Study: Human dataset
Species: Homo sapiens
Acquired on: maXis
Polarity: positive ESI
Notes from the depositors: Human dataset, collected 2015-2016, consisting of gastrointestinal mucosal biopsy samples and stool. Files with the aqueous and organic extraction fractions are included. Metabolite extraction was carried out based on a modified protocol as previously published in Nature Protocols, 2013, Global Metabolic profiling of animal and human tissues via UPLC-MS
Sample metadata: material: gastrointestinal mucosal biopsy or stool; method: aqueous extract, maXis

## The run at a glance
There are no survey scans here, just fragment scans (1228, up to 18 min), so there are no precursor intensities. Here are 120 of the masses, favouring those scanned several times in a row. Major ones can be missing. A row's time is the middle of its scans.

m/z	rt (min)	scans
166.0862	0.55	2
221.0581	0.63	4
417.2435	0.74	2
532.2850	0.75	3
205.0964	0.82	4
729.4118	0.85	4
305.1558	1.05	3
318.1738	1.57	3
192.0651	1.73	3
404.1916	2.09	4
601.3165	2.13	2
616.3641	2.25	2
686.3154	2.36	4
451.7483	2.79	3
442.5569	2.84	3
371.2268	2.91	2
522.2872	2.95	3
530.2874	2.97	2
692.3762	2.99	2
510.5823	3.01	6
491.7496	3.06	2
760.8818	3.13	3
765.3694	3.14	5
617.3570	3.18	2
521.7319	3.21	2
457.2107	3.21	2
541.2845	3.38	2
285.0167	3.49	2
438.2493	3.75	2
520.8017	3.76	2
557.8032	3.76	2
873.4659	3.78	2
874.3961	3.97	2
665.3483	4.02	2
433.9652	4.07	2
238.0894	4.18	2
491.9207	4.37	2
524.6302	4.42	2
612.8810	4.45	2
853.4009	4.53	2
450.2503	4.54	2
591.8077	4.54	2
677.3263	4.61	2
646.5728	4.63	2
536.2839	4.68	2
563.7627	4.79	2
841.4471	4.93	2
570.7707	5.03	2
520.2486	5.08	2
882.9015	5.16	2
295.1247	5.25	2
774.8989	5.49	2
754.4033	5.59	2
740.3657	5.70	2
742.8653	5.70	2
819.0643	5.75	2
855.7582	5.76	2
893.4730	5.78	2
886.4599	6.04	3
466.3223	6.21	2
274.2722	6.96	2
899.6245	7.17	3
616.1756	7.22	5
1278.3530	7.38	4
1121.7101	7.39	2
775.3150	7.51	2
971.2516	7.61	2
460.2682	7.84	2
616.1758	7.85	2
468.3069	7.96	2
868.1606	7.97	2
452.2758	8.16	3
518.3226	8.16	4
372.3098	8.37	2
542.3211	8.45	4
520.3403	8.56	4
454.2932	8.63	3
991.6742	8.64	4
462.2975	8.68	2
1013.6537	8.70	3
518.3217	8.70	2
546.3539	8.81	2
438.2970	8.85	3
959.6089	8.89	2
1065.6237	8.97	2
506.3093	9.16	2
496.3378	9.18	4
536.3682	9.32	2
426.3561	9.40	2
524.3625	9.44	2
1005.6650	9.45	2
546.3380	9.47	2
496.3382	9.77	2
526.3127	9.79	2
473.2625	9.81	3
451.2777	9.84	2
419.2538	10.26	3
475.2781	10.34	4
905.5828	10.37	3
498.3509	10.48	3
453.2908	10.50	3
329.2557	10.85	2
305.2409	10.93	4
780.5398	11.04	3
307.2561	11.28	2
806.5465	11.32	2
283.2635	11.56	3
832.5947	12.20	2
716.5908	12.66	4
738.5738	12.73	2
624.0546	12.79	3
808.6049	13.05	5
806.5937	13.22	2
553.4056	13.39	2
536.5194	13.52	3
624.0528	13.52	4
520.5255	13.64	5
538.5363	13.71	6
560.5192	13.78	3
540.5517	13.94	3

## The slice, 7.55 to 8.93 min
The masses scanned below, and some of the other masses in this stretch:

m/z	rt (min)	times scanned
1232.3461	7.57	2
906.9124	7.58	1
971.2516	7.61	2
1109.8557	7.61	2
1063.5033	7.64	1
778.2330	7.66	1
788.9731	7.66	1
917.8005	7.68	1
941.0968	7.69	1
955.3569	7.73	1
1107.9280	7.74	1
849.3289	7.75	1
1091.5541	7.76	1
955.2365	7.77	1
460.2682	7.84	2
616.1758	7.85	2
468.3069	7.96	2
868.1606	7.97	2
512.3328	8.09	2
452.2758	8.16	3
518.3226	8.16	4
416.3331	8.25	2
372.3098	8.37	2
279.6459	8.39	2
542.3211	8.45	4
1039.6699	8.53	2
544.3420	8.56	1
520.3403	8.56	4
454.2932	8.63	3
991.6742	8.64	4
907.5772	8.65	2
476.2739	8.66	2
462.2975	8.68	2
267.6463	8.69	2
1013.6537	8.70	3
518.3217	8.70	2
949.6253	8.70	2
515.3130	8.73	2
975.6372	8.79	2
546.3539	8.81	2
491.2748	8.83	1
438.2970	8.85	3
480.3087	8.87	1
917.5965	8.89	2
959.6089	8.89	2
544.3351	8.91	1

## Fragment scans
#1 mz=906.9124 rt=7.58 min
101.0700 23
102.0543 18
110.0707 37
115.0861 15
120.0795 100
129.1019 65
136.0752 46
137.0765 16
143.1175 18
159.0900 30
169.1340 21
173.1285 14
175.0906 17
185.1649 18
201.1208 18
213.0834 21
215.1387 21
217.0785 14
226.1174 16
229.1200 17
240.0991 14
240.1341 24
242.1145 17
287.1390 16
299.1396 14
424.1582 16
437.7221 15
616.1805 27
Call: Low-mass fragments fit 169.1340 C9H17N2O+, 115.0861 C5H11N2O+, 102.0543 C4H8NO2+, 101.0700 C4H9N2O+. No confident formula. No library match.

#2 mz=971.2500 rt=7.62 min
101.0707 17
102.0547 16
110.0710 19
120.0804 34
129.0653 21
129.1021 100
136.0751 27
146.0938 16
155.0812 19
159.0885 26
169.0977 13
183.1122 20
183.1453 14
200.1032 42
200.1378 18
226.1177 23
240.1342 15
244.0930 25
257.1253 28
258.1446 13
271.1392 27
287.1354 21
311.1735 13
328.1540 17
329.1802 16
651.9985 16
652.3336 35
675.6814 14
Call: Low-mass fragments fit 129.0653 C5H9N2O2+, 102.0547 C4H8NO2+, 101.0707 C4H9N2O+. No confident formula. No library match.

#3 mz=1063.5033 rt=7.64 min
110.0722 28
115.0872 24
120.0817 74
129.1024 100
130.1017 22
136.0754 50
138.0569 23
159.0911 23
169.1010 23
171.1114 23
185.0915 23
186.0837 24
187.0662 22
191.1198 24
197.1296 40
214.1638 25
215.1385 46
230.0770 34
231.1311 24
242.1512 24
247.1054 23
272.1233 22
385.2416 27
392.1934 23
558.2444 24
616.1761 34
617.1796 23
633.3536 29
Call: Low-mass fragments fit 169.1010 C13H13+, 159.0911 C10H11N2+, 115.0872 C5H11N2O+. Often a marker: 159.0911 (tryptophan immonium); isomers are possible. No confident formula. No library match.

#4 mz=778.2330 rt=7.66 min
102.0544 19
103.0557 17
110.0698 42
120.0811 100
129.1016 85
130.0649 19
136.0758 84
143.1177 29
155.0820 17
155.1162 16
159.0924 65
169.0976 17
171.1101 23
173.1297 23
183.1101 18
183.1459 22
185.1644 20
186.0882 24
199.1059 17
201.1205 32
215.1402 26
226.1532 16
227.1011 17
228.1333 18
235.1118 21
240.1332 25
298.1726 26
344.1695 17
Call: Low-mass fragments fit 130.0649 C9H8N+, 102.0544 C4H8NO2+. Often a marker: 130.0649 (indole methylene); isomers are possible. No confident formula. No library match.

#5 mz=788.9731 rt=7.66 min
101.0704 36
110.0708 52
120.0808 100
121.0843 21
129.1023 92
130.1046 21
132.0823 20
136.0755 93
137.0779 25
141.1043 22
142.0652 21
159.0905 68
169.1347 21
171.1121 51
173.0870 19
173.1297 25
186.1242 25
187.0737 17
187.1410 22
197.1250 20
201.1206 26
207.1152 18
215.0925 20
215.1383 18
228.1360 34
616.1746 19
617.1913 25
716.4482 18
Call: Low-mass fragments fit 142.0652 C10H8N+, 101.0704 C4H9N2O+. No confident formula. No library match.

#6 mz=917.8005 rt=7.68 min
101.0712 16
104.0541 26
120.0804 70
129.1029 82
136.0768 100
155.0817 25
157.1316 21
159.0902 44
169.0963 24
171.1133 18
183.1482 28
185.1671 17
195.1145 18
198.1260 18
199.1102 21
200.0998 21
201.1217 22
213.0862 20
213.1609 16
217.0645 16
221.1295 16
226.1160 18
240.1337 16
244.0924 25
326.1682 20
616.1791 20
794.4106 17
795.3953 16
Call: Low-mass fragments fit 101.0712 C4H9N2O+. No confident formula. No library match.

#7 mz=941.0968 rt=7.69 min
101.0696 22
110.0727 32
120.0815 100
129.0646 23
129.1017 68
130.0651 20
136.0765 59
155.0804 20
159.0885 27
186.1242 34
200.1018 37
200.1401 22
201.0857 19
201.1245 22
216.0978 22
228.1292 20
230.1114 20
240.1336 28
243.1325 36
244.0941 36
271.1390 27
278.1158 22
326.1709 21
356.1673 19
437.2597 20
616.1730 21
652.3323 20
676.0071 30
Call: Low-mass fragments fit 136.0765 C8H10NO+, 130.0651 C9H8N+. Often a marker: 136.0765 (tyrosine immonium), 130.0651 (indole methylene); isomers are possible. No confident formula. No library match.

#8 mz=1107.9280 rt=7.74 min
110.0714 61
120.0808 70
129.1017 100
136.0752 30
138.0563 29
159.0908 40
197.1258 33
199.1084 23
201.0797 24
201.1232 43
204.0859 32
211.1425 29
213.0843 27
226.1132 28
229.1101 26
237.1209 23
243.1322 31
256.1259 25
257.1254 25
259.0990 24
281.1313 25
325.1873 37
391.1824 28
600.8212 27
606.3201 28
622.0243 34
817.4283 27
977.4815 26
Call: Low-mass fragments fit 159.0908 C10H11N2+. Often a marker: 159.0908 (tryptophan immonium); isomers are possible. No confident formula. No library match.

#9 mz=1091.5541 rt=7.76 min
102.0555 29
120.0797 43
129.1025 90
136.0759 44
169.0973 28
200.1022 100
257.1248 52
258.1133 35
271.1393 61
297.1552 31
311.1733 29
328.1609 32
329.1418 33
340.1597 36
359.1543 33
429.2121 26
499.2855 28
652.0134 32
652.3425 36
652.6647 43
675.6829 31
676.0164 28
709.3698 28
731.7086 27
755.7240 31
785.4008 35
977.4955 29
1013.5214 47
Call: Low-mass fragments fit 136.0759 C8H10NO+, 102.0555 C4H8NO2+. Often a marker: 136.0759 (tyrosine immonium); isomers are possible. No confident formula. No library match.

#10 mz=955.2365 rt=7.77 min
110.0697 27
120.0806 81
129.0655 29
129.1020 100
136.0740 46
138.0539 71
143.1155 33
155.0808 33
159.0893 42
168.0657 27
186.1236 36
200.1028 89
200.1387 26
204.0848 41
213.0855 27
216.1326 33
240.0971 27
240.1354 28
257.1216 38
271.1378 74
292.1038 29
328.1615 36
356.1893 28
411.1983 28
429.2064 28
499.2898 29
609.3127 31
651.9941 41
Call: Low-mass fragments fit 168.0657 C8H10NO3+. No confident formula. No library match.

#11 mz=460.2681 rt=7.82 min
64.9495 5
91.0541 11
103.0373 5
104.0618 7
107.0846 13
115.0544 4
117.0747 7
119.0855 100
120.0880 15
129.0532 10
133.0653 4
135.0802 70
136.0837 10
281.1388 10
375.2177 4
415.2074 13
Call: The ion is C26H38NO6+. This scan alone may not settle the call.
Peak assignments:
375.2177 C22H31O5+
281.1388 C15H21O5+
135.0802 C9H11O+
133.0653 C9H9O+
119.0855 C9H11+
115.0544 C9H7+
107.0846 C8H11+
91.0541 C7H7+

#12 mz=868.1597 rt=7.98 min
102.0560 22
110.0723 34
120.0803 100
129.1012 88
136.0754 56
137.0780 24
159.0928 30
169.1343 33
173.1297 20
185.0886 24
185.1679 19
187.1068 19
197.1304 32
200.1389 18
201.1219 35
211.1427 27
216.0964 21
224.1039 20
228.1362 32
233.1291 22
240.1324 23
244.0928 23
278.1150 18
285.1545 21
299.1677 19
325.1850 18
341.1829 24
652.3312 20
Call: Low-mass fragments fit 169.1343 C9H17N2O+. No confident formula. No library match.

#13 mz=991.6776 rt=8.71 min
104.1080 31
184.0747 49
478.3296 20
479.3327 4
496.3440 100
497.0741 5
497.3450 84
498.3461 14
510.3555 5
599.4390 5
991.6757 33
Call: The ion is C48H101N2O14P2+. Likely class: Glycerophospholipids.
Peak assignments:
991.6757 C48H101N2O14P2+ precursor
184.0747 C12H10NO+

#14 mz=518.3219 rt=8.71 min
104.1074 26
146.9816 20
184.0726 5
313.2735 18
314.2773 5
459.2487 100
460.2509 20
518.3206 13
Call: [M+Na]+ of LPC 16:0, C24H50NO7P.
Peak assignments:
518.3206 C24H50NNaO7P+ precursor
459.2487 C21H41NaO7P+
313.2735 C19H37O3+
146.9816 C2H5NaO4P+
104.1074 C5H14NO+

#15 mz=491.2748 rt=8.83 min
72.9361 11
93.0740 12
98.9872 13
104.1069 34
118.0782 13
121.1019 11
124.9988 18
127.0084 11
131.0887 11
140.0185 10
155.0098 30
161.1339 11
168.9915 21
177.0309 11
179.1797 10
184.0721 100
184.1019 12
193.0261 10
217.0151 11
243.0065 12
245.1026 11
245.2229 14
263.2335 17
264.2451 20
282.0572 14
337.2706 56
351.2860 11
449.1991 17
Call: Low-mass fragments fit 121.1019 C9H13+, 104.1069 C5H14NO+. Often a marker: 104.1069 (choline); isomers are possible. No confident formula. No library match.

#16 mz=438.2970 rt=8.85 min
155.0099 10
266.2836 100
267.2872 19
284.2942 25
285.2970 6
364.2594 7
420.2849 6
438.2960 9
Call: Lipid LPE O-16:1 (C21H44NO6P, [M+H]+), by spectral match. Belongs to ether lysophosphatidylethanolamine.
Peak assignments:
438.2960 C21H45NO6P+ precursor
420.2849 C21H43NO5P+
364.2594 C18H39NO4P+
284.2942 C18H38NO+
266.2836 C18H36N+
155.0099 C3H8O5P+

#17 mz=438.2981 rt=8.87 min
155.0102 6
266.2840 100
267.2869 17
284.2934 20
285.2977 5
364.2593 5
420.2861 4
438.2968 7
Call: LPE O-16:1, C21H44NO6P, [M+H]+ (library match). Class: ether lysophosphatidylethanolamine.
Peak assignments:
438.2968 C21H45NO6P+ precursor
420.2861 C21H43NO5P+
364.2593 C18H39NO4P+
284.2934 C18H38NO+
266.2840 C18H36N+
155.0102 C3H8O5P+

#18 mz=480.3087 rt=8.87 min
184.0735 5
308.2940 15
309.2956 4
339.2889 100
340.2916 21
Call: lysophosphatidylethanolamine; LPE 18:1; C23H46NO7P; [M+H]+.
Peak assignments:
339.2889 C21H39O3+
308.2940 C20H38NO+

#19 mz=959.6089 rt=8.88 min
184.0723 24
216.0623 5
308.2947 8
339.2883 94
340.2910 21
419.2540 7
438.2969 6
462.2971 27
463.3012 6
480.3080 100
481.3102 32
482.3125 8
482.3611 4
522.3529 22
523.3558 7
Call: Appears at about the same time as scan 18, and the two masses fit one molecule, C23H46NO7P, as [M+H]+ there and [2M+H]+ here. So this ion is probably C46H93N2O14P2+.
Peak assignments:
339.2883 C21H39O3+
308.2947 C20H38NO+
216.0623 C5H15NO6P+
184.0723 C5H15NO4P+

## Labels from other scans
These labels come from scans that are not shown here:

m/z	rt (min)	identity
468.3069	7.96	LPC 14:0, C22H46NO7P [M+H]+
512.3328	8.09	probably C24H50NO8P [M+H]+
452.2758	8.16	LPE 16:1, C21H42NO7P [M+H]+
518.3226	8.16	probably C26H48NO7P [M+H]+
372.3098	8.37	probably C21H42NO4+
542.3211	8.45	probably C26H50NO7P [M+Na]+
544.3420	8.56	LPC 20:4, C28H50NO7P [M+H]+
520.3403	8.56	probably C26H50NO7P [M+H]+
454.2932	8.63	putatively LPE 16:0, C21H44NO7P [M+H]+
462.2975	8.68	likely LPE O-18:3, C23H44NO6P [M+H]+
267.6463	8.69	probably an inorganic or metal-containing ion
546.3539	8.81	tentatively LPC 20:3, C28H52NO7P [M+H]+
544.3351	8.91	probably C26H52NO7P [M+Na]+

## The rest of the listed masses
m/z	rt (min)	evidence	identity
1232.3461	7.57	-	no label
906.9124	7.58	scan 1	no label
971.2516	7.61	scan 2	no label
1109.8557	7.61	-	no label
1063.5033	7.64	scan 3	no label
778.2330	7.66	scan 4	no label
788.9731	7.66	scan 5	no label
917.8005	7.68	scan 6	no label
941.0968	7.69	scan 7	no label
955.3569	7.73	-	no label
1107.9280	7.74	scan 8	no label
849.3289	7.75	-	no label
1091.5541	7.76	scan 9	no label
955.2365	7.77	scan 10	no label
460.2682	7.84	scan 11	probably C26H38NO6+
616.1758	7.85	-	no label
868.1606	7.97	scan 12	no label
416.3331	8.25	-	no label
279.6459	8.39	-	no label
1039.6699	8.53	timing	probably [2M+H]+ of the molecule that gives 520.3403 (C26H50NO7P)
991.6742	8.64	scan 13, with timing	probably [2M+H]+ of the molecule that gives 518.3217 (LPC 16:0)
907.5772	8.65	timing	probably [2M+H]+ of the molecule that gives 454.2932 (putatively LPE 16:0)
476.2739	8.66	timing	probably [M+Na]+ of the molecule that gives 454.2932 (putatively LPE 16:0)
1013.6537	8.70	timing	probably [2M+Na]+ of the molecule that gives 518.3217 (LPC 16:0)
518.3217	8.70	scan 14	LPC 16:0, C24H50NO7P [M+Na]+
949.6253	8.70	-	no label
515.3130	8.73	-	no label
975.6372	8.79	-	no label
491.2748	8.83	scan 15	no label
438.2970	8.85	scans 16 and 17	putatively LPE O-16:1, C21H44NO6P [M+H]+
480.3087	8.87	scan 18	LPE 18:1, C23H46NO7P [M+H]+
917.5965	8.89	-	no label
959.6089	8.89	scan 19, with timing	probably [2M+H]+ of the molecule that gives 480.3087 (LPE 18:1)

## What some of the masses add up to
- At 8.56 min, 2 masses probably come from one molecule, C26H50NO7P: 520.3403 [M+H]+ and 1039.6699 [2M+H]+.
- At 8.63 min, 3 masses probably come from one molecule, putatively LPE 16:0 (C21H44NO7P): 454.2932 [M+H]+, 476.2739 [M+Na]+ and 907.5772 [2M+H]+.
- At 8.70 min, 3 masses probably come from one molecule, LPC 16:0 (C24H50NO7P): 518.3217 [M+Na]+, 991.6742 [2M+H]+ and 1013.6537 [2M+Na]+.
- At 8.87 min, 2 masses probably come from one molecule, LPE 18:1 (C23H46NO7P): 480.3087 [M+H]+ and 959.6089 [2M+H]+.